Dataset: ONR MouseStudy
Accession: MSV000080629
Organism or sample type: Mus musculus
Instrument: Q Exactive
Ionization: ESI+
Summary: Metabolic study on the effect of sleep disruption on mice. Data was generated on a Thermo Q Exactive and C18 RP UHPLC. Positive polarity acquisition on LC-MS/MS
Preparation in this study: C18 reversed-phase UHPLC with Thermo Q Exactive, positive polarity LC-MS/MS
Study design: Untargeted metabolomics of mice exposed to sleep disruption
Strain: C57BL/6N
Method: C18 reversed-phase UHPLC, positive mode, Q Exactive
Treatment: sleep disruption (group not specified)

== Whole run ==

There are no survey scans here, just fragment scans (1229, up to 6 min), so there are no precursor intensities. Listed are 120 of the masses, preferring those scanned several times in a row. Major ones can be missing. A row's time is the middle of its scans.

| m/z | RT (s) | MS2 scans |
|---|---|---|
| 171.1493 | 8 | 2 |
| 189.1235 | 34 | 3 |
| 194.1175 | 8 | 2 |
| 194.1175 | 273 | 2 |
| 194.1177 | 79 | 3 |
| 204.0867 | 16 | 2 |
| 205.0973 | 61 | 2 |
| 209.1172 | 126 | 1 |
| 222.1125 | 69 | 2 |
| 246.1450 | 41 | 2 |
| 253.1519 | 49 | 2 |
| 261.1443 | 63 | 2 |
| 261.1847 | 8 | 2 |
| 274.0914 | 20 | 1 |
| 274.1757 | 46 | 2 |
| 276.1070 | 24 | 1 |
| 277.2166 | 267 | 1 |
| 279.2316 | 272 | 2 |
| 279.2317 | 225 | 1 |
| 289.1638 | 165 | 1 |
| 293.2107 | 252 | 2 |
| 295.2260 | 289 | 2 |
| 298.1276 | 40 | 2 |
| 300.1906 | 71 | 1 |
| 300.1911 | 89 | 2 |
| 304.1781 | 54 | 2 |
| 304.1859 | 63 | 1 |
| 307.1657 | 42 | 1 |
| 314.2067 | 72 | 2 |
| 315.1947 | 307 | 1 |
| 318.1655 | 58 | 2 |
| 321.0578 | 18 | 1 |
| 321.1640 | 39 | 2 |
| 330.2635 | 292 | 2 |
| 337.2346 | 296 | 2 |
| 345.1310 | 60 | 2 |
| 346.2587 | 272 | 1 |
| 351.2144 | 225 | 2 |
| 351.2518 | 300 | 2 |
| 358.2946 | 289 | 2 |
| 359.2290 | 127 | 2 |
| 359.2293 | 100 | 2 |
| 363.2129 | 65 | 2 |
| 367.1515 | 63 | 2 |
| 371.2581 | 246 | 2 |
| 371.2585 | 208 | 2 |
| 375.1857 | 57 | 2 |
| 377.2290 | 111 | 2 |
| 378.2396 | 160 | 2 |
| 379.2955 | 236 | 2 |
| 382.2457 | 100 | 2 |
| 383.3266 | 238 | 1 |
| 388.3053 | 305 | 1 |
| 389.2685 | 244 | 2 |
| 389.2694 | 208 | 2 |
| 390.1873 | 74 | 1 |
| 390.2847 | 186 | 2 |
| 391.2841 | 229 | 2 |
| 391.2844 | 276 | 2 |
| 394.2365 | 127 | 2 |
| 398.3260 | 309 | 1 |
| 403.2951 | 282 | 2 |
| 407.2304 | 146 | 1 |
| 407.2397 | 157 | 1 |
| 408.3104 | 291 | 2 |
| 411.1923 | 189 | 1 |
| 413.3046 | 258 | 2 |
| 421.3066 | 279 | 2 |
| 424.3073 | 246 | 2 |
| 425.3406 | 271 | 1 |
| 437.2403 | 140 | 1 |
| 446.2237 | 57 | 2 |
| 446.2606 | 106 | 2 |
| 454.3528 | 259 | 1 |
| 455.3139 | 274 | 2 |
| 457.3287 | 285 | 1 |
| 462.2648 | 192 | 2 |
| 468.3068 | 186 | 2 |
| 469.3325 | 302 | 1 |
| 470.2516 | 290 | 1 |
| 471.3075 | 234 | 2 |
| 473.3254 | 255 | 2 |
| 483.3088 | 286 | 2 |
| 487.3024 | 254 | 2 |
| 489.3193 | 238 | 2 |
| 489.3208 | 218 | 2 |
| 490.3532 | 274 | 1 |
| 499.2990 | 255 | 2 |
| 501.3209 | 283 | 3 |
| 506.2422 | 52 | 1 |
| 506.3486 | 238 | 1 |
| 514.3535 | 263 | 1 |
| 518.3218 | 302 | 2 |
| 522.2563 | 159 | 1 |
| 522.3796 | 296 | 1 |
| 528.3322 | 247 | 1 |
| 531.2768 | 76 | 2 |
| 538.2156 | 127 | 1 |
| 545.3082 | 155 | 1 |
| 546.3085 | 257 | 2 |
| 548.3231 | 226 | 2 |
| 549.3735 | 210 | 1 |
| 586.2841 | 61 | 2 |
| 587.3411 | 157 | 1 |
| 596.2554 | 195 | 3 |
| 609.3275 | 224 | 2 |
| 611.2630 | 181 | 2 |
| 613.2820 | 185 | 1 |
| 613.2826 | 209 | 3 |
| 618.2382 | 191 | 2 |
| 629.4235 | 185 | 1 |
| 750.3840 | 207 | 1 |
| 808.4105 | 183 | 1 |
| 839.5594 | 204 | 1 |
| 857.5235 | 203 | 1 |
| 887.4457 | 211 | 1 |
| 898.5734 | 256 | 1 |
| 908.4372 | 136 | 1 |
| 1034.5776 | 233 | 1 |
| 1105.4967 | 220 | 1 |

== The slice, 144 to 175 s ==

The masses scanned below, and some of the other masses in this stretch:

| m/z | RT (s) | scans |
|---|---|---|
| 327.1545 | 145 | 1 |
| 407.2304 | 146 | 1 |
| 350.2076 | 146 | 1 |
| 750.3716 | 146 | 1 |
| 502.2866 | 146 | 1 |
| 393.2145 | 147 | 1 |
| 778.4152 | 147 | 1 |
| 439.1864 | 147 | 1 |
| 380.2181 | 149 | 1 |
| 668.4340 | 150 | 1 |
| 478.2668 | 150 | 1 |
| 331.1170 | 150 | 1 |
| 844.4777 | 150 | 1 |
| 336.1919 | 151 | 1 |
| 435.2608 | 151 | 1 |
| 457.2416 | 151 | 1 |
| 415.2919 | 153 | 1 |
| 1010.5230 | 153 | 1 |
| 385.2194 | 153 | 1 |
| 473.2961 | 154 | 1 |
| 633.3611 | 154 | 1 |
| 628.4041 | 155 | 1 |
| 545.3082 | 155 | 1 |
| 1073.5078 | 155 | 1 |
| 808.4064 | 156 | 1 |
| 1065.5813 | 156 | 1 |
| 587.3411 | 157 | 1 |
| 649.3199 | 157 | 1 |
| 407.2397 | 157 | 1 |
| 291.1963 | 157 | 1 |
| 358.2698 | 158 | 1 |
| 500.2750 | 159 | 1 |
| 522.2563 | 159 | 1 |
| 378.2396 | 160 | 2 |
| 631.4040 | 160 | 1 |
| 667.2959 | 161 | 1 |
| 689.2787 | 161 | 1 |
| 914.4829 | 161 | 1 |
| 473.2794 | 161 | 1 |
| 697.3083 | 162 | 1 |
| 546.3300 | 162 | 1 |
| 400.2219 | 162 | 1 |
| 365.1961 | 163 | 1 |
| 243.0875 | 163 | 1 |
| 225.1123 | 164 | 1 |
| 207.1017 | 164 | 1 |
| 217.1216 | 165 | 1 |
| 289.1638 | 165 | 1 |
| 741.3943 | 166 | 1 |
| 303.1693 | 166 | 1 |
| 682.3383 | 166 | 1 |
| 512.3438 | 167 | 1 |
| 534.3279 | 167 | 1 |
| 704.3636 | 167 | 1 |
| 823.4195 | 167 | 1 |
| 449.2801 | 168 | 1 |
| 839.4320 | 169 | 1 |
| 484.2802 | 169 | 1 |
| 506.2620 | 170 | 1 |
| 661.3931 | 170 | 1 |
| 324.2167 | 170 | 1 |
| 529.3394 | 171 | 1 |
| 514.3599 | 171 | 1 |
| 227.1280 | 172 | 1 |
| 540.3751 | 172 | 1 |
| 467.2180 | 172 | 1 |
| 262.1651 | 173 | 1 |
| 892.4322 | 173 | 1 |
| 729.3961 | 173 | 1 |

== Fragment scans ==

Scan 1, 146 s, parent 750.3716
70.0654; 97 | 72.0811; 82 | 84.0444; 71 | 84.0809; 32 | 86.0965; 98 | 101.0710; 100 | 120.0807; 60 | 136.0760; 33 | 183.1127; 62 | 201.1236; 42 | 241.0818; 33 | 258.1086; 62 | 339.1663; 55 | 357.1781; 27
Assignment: Small ions: 136.0760 C8H10NO+, 120.0807 C8H10N+, 101.0710 C4H9N2O+, 86.0965 C5H12N+, 84.0809 C5H10N+, 84.0444 C4H6NO+, 72.0811 C4H10N+, 70.0654 C4H8N+.

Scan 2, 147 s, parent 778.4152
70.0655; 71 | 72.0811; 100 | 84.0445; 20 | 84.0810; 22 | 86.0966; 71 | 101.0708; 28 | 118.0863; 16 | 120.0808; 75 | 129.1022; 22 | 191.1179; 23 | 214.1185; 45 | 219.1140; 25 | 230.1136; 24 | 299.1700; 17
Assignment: Small ions: 120.0808 C8H10N+, 118.0863 C5H12NO2+, 101.0708 C4H9N2O+, 86.0966 C5H12N+, 84.0810 C5H10N+, 84.0445 C4H6NO+, 72.0811 C4H10N+, 70.0655 C4H8N+.

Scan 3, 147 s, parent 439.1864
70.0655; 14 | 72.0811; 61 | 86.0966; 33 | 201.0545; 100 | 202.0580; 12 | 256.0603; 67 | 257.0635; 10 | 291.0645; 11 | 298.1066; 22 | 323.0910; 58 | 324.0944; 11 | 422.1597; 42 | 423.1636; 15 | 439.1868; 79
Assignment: Tentative composition C24H27N2O6+. Estimated probability 0.88.
Peak formulas, by exact mass: m/z 70.0655 C4H8N+; m/z 72.0811 C4H10N+; m/z 86.0966 C5H12N+; m/z 201.0545 C12H9O3+; m/z 256.0603 C14H10NO4+ (loss of C10H17NO2); m/z 291.0645 C18H11O4+ (loss of C6H16N2O2); m/z 298.1066 C17H16NO4+ (loss of C7H11NO2); m/z 323.0910 C19H15O5+ (loss of C5H12N2O); m/z 422.1597 C24H24NO6+ (loss of NH3); m/z 439.1868 C24H27N2O6+ (precursor)

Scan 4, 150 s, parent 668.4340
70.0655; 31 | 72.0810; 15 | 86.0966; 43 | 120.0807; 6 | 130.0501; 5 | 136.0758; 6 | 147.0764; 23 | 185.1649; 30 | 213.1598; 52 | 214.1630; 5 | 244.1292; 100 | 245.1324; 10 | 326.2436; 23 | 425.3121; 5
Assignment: Ion C32H58N7O8+, likely [M+H]+ of C32H57N7O8; structure open. Estimated probability 0.93.
Peak formulas, by exact mass: m/z 70.0655 C4H8N+; m/z 72.0810 C4H10N+; m/z 86.0966 C5H12N+; m/z 120.0807 C8H10N+; m/z 130.0501 C5H8NO3+; m/z 136.0758 C8H10NO+; m/z 147.0764 C5H11N2O3+; m/z 185.1649 C10H21N2O+; m/z 213.1598 C11H21N2O2+; m/z 326.2436 C17H32N3O3+

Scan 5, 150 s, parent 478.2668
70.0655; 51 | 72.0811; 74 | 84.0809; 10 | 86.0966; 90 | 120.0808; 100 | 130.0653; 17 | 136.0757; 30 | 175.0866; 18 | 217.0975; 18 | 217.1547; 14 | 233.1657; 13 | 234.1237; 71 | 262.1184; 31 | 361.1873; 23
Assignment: Ion C23H36N5O6+, likely [M+H]+ of C23H35N5O6; structure open. Estimated probability 0.94. Class: Polypeptides.
Peak formulas, by exact mass: m/z 70.0655 C4H8N+; m/z 72.0811 C4H10N+; m/z 84.0809 C5H10N+; m/z 86.0966 C5H12N+; m/z 120.0808 C8H10N+; m/z 130.0653 C9H8N+; m/z 136.0757 C8H10NO+; m/z 175.0866 C10H11N2O+; m/z 217.0975 C12H13N2O2+; m/z 217.1547 C10H21N2O3+; m/z 233.1657 C14H21N2O+; m/z 234.1237 C12H16N3O2+; m/z 262.1184 C13H16N3O3+; m/z 361.1873 C18H25N4O4+ (loss of C5H11NO2)
Ranked candidates for C23H35N5O6 [M+H]+: CC(C)C(NC(=O)C(NC(=O)C(Cc1ccccc1)NC(=O)C(N)CC(N)=O)C(C)C)C(=O)O (in silico) (22%); none of these (78%)

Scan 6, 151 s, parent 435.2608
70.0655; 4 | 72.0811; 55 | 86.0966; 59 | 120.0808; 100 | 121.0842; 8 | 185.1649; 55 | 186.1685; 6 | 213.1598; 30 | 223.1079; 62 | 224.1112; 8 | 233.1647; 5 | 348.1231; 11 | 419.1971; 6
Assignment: Ion C22H35N4O5+, likely [M+H]+ of C22H34N4O5; structure open. Estimated probability 1.00. Class: Polypeptides.
Peak formulas, by exact mass: m/z 70.0655 C4H8N+; m/z 72.0811 C4H10N+; m/z 86.0966 C5H12N+; m/z 120.0808 C8H10N+; m/z 185.1649 C10H21N2O+; m/z 213.1598 C11H21N2O2+; m/z 223.1079 C11H15N2O3+; m/z 233.1647 C14H21N2O+
Ranked candidates for C22H34N4O5 [M+H]+: CC(C)CC(NC(=O)C(N)C(C)C)C(=O)NC(Cc1ccccc1)C(=O)NCC(=O)O (in silico) (12%); CCC(C)C(NC(=O)C(N)C(C)C)C(=O)NC(Cc1ccccc1)C(=O)NCC(=O)O (in silico) (3%); none of these (85%)

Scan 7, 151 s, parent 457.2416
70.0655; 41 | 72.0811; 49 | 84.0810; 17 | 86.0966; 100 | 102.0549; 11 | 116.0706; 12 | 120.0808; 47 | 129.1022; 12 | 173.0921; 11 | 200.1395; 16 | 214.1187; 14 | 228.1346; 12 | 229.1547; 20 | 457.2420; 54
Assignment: Comes out with scan 6, and the two masses fit one molecule, C22H34N4O5, as [M+H]+ there and [M+Na]+ here. So this ion is probably C22H34N4NaO5+.
Peak formulas, by exact mass: m/z 70.0655 C4H8N+; m/z 72.0811 C4H10N+; m/z 84.0810 C5H10N+; m/z 86.0966 C5H12N+; m/z 102.0549 C4H8NO2+; m/z 116.0706 C5H10NO2+; m/z 120.0808 C8H10N+; m/z 129.1022 C6H13N2O+; m/z 173.0921 C7H13N2O3+; m/z 200.1395 C9H18N3O2+; m/z 214.1187 C9H16N3O3+; m/z 229.1547 C11H21N2O3+; m/z 457.2420 C22H34N4NaO5+ (precursor)

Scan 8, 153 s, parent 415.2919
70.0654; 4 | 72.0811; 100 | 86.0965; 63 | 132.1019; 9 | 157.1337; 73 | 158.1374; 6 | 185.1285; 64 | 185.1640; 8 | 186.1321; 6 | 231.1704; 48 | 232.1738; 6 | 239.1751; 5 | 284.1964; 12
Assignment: Ion C20H39N4O5+, likely [M+H]+ of C20H38N4O5; structure open. Estimated probability 0.99. Class: Polypeptides.
Peak formulas, by exact mass: m/z 70.0654 C4H8N+; m/z 72.0811 C4H10N+; m/z 86.0965 C5H12N+; m/z 132.1019 C6H14NO2+; m/z 157.1337 C8H17N2O+; m/z 185.1285 C9H17N2O2+; m/z 185.1640 C10H21N2O+; m/z 231.1704 C11H23N2O3+ (loss of C9H16N2O2); m/z 239.1751 C13H23N2O2+ (loss of C7H16N2O3); m/z 284.1964 C14H26N3O3+ (loss of C6H13NO2)
Ranked candidates for C20H38N4O5 [M+H]+: CCC(C)C(NC(=O)C(NC(=O)C(NC(=O)C(C)N)C(C)CC)C(C)C)C(=O)O (in silico) (7%); CCC(C)C(NC(=O)C(C)N)C(=O)NC(C(=O)NC(CC(C)C)C(=O)O)C(C)C (in silico) (3%); none of these (90%)

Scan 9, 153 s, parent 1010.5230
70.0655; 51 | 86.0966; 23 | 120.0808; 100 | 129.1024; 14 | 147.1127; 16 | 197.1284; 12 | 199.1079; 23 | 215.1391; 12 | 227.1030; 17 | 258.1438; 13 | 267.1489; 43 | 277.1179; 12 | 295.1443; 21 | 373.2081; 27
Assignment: Ion formula C49H72N9O14+; adduct and structure open. Estimated probability 0.92. Class: Carboxylic acids and derivatives.
Peak formulas, by exact mass: m/z 70.0655 C4H8N+; m/z 86.0966 C5H12N+; m/z 120.0808 C8H10N+; m/z 129.1024 C6H13N2O+; m/z 147.1127 C6H15N2O2+; m/z 197.1284 C10H17N2O2+; m/z 199.1079 C9H15N2O3+; m/z 215.1391 C10H19N2O3+; m/z 267.1489 C17H19N2O+; m/z 277.1179 C14H17N2O4+; m/z 295.1443 C18H19N2O2+

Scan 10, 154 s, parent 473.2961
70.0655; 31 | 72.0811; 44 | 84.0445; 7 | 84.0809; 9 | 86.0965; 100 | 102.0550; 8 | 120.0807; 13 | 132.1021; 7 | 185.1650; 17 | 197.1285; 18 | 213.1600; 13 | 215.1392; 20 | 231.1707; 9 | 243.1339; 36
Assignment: Ion C22H41N4O7+, likely [M+H]+ of C22H40N4O7; structure open. Estimated probability 0.99.
Peak formulas, by exact mass: m/z 70.0655 C4H8N+; m/z 72.0811 C4H10N+; m/z 84.0445 C4H6NO+; m/z 84.0809 C5H10N+; m/z 86.0965 C5H12N+; m/z 102.0550 C4H8NO2+; m/z 120.0807 C8H10N+; m/z 132.1021 C6H14NO2+; m/z 185.1650 C10H21N2O+; m/z 197.1285 C10H17N2O2+; m/z 213.1600 C11H21N2O2+; m/z 215.1392 C10H19N2O3+; m/z 231.1707 C11H23N2O3+; m/z 243.1339 C11H19N2O4+

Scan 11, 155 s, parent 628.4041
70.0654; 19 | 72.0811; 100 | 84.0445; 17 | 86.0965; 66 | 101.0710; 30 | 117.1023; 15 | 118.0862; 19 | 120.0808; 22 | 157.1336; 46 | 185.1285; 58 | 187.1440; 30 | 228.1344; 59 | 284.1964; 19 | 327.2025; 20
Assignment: Ion C29H54N7O8+, likely [M+H]+ of C29H53N7O8; structure open. Estimated probability 0.97. Class: Carboxylic acids and derivatives.
Peak formulas, by exact mass: m/z 70.0654 C4H8N+; m/z 72.0811 C4H10N+; m/z 84.0445 C4H6NO+; m/z 86.0965 C5H12N+; m/z 101.0710 C4H9N2O+; m/z 117.1023 C5H13N2O+; m/z 118.0862 C5H12NO2+; m/z 120.0808 C8H10N+; m/z 157.1336 C8H17N2O+; m/z 185.1285 C9H17N2O2+; m/z 187.1440 C9H19N2O2+; m/z 228.1344 C10H18N3O3+; m/z 284.1964 C14H26N3O3+

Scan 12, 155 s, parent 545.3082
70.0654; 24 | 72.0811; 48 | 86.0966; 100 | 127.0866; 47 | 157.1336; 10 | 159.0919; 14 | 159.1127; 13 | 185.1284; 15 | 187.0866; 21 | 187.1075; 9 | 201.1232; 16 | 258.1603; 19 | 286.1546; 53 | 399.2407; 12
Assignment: Ion C27H41N6O6+, likely [M+H]+ of C27H40N6O6; structure open. Estimated probability 0.98. Class: Polypeptides.
Peak formulas, by exact mass: m/z 70.0654 C4H8N+; m/z 72.0811 C4H10N+; m/z 86.0966 C5H12N+; m/z 127.0866 C6H11N2O+; m/z 157.1336 C8H17N2O+; m/z 159.0919 C10H11N2+; m/z 159.1127 C7H15N2O2+; m/z 185.1284 C9H17N2O2+; m/z 187.0866 C11H11N2O+; m/z 187.1075 C8H15N2O3+; m/z 201.1232 C9H17N2O3+; m/z 258.1603 C15H20N3O+; m/z 286.1546 C16H20N3O2+

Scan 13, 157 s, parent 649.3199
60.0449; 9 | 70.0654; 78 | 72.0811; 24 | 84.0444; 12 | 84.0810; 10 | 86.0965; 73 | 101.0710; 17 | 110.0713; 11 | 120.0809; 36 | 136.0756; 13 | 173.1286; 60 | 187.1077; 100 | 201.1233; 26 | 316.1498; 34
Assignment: Ion C30H45N6O10+, likely [M+H]+ of C30H44N6O10; structure open. Estimated probability 0.95. Class: Polypeptides.
Peak formulas, by exact mass: m/z 60.0449 C2H6NO+; m/z 70.0654 C4H8N+; m/z 72.0811 C4H10N+; m/z 84.0444 C4H6NO+; m/z 84.0810 C5H10N+; m/z 86.0965 C5H12N+; m/z 101.0710 C4H9N2O+; m/z 110.0713 C5H8N3+; m/z 120.0809 C8H10N+; m/z 136.0756 C8H10NO+; m/z 173.1286 C8H17N2O2+; m/z 187.1077 C8H15N2O3+; m/z 201.1233 C9H17N2O3+; m/z 316.1498 C13H22N3O6+
Ranked candidates for C30H44N6O10 [M+H]+: CC(C)CC(NC(=O)C(N)CO)C(=O)NC(CC(=O)O)C(=O)NC(Cc1ccccc1)C(=O)N1CCCC1C(=O)NC(C)C(=O)O (in silico) (17%); none of these (83%)

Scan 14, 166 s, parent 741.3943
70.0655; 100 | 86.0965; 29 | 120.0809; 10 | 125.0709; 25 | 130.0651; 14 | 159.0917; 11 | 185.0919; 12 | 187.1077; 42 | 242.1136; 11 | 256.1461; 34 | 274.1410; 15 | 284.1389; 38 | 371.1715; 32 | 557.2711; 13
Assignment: Ion C36H53N8O9+, likely [M+H]+ of C36H52N8O9; structure open. Estimated probability 0.98.
Peak formulas, by exact mass: m/z 70.0655 C4H8N+; m/z 86.0965 C5H12N+; m/z 120.0809 C8H10N+; m/z 125.0709 C6H9N2O+; m/z 130.0651 C9H8N+; m/z 159.0917 C10H11N2+; m/z 185.0919 C8H13N2O3+; m/z 187.1077 C8H15N2O3+; m/z 284.1389 C16H18N3O2+

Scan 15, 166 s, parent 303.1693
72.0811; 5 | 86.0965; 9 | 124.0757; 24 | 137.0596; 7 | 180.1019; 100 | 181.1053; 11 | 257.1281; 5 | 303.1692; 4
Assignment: Tentative composition C17H23N2O3+. Estimated probability 0.53.
Peak formulas, by exact mass: m/z 72.0811 C4H10N+; m/z 86.0965 C5H12N+; m/z 124.0757 C7H10NO+ (loss of C10H13NO2); m/z 137.0596 C8H9O2+ (loss of C9H14N2O); m/z 180.1019 C10H14NO2+ (loss of C7H9NO); m/z 257.1281 C15H17N2O2+ (loss of C2H6O); m/z 303.1692 C17H23N2O3+ (precursor)

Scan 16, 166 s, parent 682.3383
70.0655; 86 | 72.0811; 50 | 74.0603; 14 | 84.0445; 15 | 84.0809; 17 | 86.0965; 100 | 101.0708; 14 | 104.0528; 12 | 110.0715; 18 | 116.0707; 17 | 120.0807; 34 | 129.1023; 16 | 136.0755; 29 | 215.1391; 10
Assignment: Small ions: 120.0807 C8H10N+, 116.0707 C5H10NO2+, 101.0708 C4H9N2O+, 86.0965 C5H12N+, 84.0809 C5H10N+, 84.0445 C4H6NO+, 74.0603 C3H8NO+, 72.0811 C4H10N+, 70.0655 C4H8N+.

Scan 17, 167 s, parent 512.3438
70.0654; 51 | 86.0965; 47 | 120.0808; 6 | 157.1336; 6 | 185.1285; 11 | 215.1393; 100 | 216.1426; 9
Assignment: Ion C25H46N5O6+, likely [M+H]+ of C25H45N5O6; structure open. Estimated probability 0.98.
Peak formulas, by exact mass: m/z 70.0654 C4H8N+; m/z 86.0965 C5H12N+; m/z 120.0808 C8H10N+; m/z 157.1336 C8H17N2O+; m/z 185.1285 C9H17N2O2+; m/z 215.1393 C10H19N2O3+

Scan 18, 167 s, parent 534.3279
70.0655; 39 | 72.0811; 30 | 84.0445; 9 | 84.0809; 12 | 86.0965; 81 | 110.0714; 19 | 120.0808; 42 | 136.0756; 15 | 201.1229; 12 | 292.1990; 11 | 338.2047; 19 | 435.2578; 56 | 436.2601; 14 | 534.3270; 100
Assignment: Appears at about the same time as scan 17, and together they fit one molecule, C25H45N5O6, as [M+H]+ there and [M+Na]+ here. The ion is then C25H45N5NaO6+.
Peak formulas, by exact mass: m/z 70.0655 C4H8N+; m/z 72.0811 C4H10N+; m/z 84.0445 C4H6NO+; m/z 84.0809 C5H10N+; m/z 86.0965 C5H12N+; m/z 110.0714 C5H8N3+; m/z 120.0808 C8H10N+; m/z 136.0756 C8H10NO+; m/z 201.1229 C9H17N2O3+; m/z 534.3270 C25H45N5NaO6+ (precursor)

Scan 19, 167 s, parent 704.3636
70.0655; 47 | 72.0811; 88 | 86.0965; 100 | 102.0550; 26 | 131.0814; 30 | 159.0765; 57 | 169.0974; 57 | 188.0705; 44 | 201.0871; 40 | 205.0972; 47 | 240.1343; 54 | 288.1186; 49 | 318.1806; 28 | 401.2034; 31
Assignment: Ion C33H50N7O10+, likely [M+H]+ of C33H49N7O10; structure open. Estimated probability 0.80.
Peak formulas, by exact mass: m/z 70.0655 C4H8N+; m/z 72.0811 C4H10N+; m/z 86.0965 C5H12N+; m/z 102.0550 C4H8NO2+; m/z 131.0814 C5H11N2O2+; m/z 159.0765 C6H11N2O3+; m/z 169.0974 C8H13N2O2+; m/z 188.0705 C11H10NO2+; m/z 201.0871 C8H13N2O4+; m/z 205.0972 C11H13N2O2+; m/z 240.1343 C11H18N3O3+; m/z 288.1186 C11H18N3O6+; m/z 318.1806 C17H24N3O3+; m/z 401.2034 C17H29N4O7+

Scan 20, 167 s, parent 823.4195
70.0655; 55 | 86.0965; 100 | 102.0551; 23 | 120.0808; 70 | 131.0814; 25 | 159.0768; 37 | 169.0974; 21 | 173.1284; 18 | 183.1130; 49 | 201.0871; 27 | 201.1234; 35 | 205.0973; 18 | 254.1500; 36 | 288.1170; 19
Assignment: Tentative composition C37H59N8O13+. Estimated probability 0.78.
Peak formulas, by exact mass: m/z 70.0655 C4H8N+; m/z 86.0965 C5H12N+; m/z 102.0551 C4H8NO2+; m/z 120.0808 C8H10N+; m/z 131.0814 C5H11N2O2+; m/z 159.0768 C6H11N2O3+; m/z 169.0974 C8H13N2O2+; m/z 173.1284 C8H17N2O2+; m/z 183.1130 C9H15N2O2+; m/z 201.1234 C9H17N2O3+; m/z 205.0973 C11H13N2O2+; m/z 254.1500 C12H20N3O3+

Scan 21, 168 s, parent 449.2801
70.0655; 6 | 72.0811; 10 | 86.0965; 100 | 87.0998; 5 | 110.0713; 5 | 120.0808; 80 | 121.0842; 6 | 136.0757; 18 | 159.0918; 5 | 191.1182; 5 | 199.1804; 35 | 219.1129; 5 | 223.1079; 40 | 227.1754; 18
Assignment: Candidate ion formulas, none certain: C28H37N2O3+ 0.31. Small ions: 120.0808 C8H10N+, 86.0965 C5H12N+, 72.0811 C4H10N+, 70.0655 C4H8N+.

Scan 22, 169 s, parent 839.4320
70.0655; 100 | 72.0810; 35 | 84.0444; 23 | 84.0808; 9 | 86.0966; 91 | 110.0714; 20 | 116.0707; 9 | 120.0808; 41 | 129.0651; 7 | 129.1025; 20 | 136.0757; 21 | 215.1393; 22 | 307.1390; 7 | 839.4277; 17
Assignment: Small ions: 129.1025 C6H13N2O+, 129.0651 C5H9N2O2+, 120.0808 C8H10N+, 116.0707 C5H10NO2+, 86.0966 C5H12N+, 84.0808 C5H10N+, 84.0444 C4H6NO+, 72.0810 C4H10N+, 70.0655 C4H8N+.

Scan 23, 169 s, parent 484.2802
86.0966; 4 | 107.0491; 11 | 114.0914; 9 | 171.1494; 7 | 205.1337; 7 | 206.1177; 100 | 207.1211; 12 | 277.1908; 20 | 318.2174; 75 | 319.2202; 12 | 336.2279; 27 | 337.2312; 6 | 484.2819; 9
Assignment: [M+H]+ of C27H37N3O5; best candidate, uncertain: CC(=O)NCCCCN(CCCNC(=O)CCc1ccc(O)cc1)C(=O)CCc1ccc(O)cc1. Estimated probability 0.66.
Peak formulas, by exact mass: m/z 86.0966 C5H12N+; m/z 107.0491 C7H7O+; m/z 114.0914 C6H12NO+; m/z 171.1494 C9H19N2O+; m/z 205.1337 C12H17N2O+; m/z 206.1177 C12H16NO2+; m/z 277.1908 C16H25N2O2+; m/z 318.2174 C18H28N3O2+ (loss of C9H10O3); m/z 336.2279 C18H30N3O3+ (loss of C9H8O2); m/z 484.2819 C27H38N3O5+ (precursor)
Ranked candidates for C27H37N3O5 [M+H]+: CC(=O)NCCCCN(CCCNC(=O)CCc1ccc(O)cc1)C(=O)CCc1ccc(O)cc1 (66%); none of these (34%)

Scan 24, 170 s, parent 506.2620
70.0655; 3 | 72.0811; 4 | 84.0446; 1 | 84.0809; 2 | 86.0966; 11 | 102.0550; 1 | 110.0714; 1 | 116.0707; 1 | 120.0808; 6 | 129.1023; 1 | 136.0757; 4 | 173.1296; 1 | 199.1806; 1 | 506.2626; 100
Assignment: Elutes with scan 23, and together they fit one molecule, C27H37N3O5, as [M+H]+ there and [M+Na]+ here. Going by this scan only: Small ions: 120.0808 C8H10N+, 116.0707 C5H10NO2+, 102.0550 C4H8NO2+, 86.0966 C5H12N+, 84.0809 C5H10N+, 84.0446 C4H6NO+, 72.0811 C4H10N+, 70.0655 C4H8N+.

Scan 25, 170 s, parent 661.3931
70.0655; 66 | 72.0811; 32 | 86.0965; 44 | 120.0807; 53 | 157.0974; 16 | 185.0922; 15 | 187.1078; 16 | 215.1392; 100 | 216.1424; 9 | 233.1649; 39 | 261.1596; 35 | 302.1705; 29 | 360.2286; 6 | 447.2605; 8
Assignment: Ion C33H53N6O8+, likely [M+H]+ of C33H52N6O8; structure open. Estimated probability 0.99. Class: Polypeptides.
Peak formulas, by exact mass: m/z 70.0655 C4H8N+; m/z 72.0811 C4H10N+; m/z 86.0965 C5H12N+; m/z 120.0807 C8H10N+; m/z 157.0974 C7H13N2O2+; m/z 185.0922 C8H13N2O3+; m/z 187.1078 C8H15N2O3+; m/z 215.1392 C10H19N2O3+; m/z 233.1649 C14H21N2O+; m/z 261.1596 C15H21N2O2+; m/z 302.1705 C13H24N3O5+; m/z 360.2286 C20H30N3O3+; m/z 447.2605 C23H35N4O5+
Ranked candidates for C33H52N6O8 [M+H]+: CC(C)CC(NC(=O)C(N)Cc1ccccc1)C(=O)NC(C(=O)NC(CO)C(=O)N1CCCC1C(=O)NC(C(=O)O)C(C)C)C(C)C (in silico) (14%); none of these (86%)

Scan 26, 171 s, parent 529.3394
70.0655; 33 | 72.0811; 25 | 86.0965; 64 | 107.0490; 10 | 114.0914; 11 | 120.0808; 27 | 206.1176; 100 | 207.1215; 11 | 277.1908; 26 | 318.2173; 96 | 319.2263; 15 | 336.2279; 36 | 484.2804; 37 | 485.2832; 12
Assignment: Neutral losses: C2H7N to 484.2804. Small ions: 120.0808 C8H10N+, 86.0965 C5H12N+, 72.0811 C4H10N+, 70.0655 C4H8N+.

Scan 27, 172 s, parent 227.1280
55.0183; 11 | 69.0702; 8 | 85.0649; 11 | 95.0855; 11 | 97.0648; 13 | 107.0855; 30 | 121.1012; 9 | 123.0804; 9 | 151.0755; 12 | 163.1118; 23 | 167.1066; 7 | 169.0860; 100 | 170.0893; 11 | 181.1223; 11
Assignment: Ion formula C12H19O4+; adduct and structure open. Estimated probability 1.00.
Peak formulas, by exact mass: m/z 55.0183 C3H3O+ (loss of C9H16O3); m/z 69.0702 C5H9+ (loss of C7H10O4); m/z 85.0649 C5H9O+ (loss of C7H10O3); m/z 95.0855 C7H11+ (loss of C5H8O4); m/z 97.0648 C6H9O+ (loss of C6H10O3); m/z 107.0855 C8H11+ (loss of C4H8O4); m/z 121.1012 C9H13+ (loss of C3H6O4); m/z 123.0804 C8H11O+ (loss of C4H8O3); m/z 151.0755 C9H11O2+ (loss of C3H8O2); m/z 163.1118 C11H15O+ (loss of CH2O2 + H2O); m/z 167.1066 C10H15O2+ (loss of C2H4O2); m/z 169.0860 C9H13O3+ (loss of C3H6O); m/z 181.1223 C11H17O2+ (loss of CH2O2)

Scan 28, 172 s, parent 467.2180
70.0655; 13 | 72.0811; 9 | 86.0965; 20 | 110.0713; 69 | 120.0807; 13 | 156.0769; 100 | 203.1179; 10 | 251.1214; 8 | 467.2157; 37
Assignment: Small ions: 120.0807 C8H10N+, 86.0965 C5H12N+, 72.0811 C4H10N+, 70.0655 C4H8N+.

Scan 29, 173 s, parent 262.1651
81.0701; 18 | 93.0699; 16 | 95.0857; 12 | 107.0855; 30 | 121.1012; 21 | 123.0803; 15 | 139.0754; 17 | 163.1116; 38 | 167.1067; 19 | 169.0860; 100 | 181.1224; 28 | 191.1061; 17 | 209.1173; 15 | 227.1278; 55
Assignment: Ion formula C12H24NO5+; adduct and structure open. Estimated probability 1.00.
Peak formulas, by exact mass: m/z 81.0701 C6H9+ (loss of C6H15NO5); m/z 93.0699 C7H9+; m/z 95.0857 C7H11+ (loss of C5H13NO5); m/z 107.0855 C8H11+; m/z 121.1012 C9H13+; m/z 123.0803 C8H11O+; m/z 139.0754 C8H11O2+; m/z 163.1116 C11H15O+; m/z 167.1067 C10H15O2+; m/z 169.0860 C9H13O3+; m/z 181.1224 C11H17O2+; m/z 191.1061 C12H15O2+; m/z 209.1173 C12H17O3+ (loss of 2 H2O + NH3); m/z 227.1278 C12H19O4+ (loss of H2O + NH3)

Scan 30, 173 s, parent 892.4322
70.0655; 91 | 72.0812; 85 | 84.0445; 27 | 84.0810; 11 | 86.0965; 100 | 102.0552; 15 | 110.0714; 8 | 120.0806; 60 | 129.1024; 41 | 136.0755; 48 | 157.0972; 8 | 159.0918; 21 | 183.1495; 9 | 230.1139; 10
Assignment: Small ions: 159.0918 C10H11N2+, 120.0806 C8H10N+, 102.0552 C4H8NO2+, 86.0965 C5H12N+, 84.0810 C5H10N+, 84.0445 C4H6NO+, 72.0812 C4H10N+, 70.0655 C4H8N+.

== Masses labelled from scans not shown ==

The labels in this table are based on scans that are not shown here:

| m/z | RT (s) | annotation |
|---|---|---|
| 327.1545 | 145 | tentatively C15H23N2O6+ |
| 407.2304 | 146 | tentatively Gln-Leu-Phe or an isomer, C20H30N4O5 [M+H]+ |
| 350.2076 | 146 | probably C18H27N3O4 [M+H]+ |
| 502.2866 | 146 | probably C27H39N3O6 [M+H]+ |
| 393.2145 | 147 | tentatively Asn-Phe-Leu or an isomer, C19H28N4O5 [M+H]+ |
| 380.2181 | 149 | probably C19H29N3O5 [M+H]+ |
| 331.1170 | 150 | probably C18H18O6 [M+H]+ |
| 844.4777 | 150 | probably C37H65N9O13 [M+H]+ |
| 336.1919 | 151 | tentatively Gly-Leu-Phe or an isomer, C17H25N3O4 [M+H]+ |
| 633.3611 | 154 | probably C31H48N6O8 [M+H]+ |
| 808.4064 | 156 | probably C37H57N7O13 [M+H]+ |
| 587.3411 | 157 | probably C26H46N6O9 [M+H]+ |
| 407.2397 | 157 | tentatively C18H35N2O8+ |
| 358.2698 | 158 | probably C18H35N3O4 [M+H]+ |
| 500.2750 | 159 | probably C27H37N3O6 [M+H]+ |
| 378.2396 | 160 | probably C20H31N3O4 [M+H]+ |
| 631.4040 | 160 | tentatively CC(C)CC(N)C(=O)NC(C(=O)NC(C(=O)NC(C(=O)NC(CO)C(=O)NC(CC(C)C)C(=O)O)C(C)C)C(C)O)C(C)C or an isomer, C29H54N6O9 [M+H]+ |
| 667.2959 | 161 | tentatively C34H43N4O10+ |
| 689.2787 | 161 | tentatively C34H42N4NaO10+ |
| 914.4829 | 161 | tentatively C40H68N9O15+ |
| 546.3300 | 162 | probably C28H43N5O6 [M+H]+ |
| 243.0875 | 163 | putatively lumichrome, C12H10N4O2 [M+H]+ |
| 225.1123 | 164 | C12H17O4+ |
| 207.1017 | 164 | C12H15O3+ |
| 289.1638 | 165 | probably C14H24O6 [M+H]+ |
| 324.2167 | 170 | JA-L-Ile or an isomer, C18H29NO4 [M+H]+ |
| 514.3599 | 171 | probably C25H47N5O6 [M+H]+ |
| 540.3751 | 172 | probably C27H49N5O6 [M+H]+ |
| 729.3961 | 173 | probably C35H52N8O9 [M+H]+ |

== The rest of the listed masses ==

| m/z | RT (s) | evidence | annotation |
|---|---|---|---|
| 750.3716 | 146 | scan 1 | unlabelled |
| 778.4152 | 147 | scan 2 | unlabelled |
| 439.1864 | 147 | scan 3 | tentatively C24H27N2O6+ |
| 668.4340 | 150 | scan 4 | probably C32H57N7O8 [M+H]+ |
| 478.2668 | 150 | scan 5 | probably C23H35N5O6 [M+H]+ |
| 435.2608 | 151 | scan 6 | probably C22H34N4O5 [M+H]+ |
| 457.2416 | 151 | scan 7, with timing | probably [M+Na]+ of the molecule that gives 435.2608 (C22H34N4O5) |
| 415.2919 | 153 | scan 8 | probably C20H38N4O5 [M+H]+ |
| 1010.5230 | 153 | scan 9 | C49H72N9O14+ |
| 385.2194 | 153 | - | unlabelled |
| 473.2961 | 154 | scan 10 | probably C22H40N4O7 [M+H]+ |
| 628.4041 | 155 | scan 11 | probably C29H53N7O8 [M+H]+ |
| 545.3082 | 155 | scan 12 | probably C27H40N6O6 [M+H]+ |
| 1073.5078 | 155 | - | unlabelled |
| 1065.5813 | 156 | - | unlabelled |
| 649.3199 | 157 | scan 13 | probably C30H44N6O10 [M+H]+ |
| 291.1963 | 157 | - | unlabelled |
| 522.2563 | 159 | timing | probably [M+Na]+ of the molecule that gives 500.2750 (C27H37N3O6) |
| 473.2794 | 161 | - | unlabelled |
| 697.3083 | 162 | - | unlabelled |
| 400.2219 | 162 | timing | probably [M+Na]+ of the molecule that gives 378.2396 (C20H31N3O4) |
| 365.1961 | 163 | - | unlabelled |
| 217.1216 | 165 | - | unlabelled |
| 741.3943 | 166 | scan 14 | probably C36H52N8O9 [M+H]+ |
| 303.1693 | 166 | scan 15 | tentatively C17H23N2O3+ |
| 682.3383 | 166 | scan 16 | unlabelled |
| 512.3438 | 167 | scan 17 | probably C25H45N5O6 [M+H]+ |
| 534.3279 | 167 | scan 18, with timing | probably [M+Na]+ of the molecule that gives 512.3438 (C25H45N5O6) |
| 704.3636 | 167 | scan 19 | probably C33H49N7O10 [M+H]+ |
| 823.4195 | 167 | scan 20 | tentatively C37H59N8O13+ |
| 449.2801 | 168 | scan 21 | unlabelled |
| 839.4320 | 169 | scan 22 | unlabelled |
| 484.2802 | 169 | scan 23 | tentatively CC(=O)NCCCCN(CCCNC(=O)CCc1ccc(O)cc1)C(=O)CCc1ccc(O)cc1, C27H37N3O5 [M+H]+ |
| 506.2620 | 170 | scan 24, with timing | probably [M+Na]+ of the molecule that gives 484.2802 (C27H37N3O5) |
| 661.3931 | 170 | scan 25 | probably C33H52N6O8 [M+H]+ |
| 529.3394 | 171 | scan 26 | unlabelled |
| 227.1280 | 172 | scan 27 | C12H19O4+ |
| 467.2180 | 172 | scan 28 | unlabelled |
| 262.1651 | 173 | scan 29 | C12H24NO5+ |
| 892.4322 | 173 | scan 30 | unlabelled |

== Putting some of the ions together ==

- At 151 s, 2 masses probably come from one molecule, C22H34N4O5: 435.2608 [M+H]+ and 457.2416 [M+Na]+.
- At 159 s, 2 masses probably come from one molecule, C27H37N3O6: 500.2750 [M+H]+ and 522.2563 [M+Na]+.
- At 160 s, 2 masses probably come from one molecule, C20H31N3O4: 378.2396 [M+H]+ and 400.2219 [M+Na]+.
- At 167 s, 2 masses probably come from one molecule, C25H45N5O6: 512.3438 [M+H]+ and 534.3279 [M+Na]+.
- At 169 s, 2 masses probably come from one molecule, tentatively CC(=O)NCCCCN(CCCNC(=O)CCc1ccc(O)cc1)C(=O)CCc1ccc(O)cc1 (C27H37N3O5): 484.2802 [M+H]+ and 506.2620 [M+Na]+.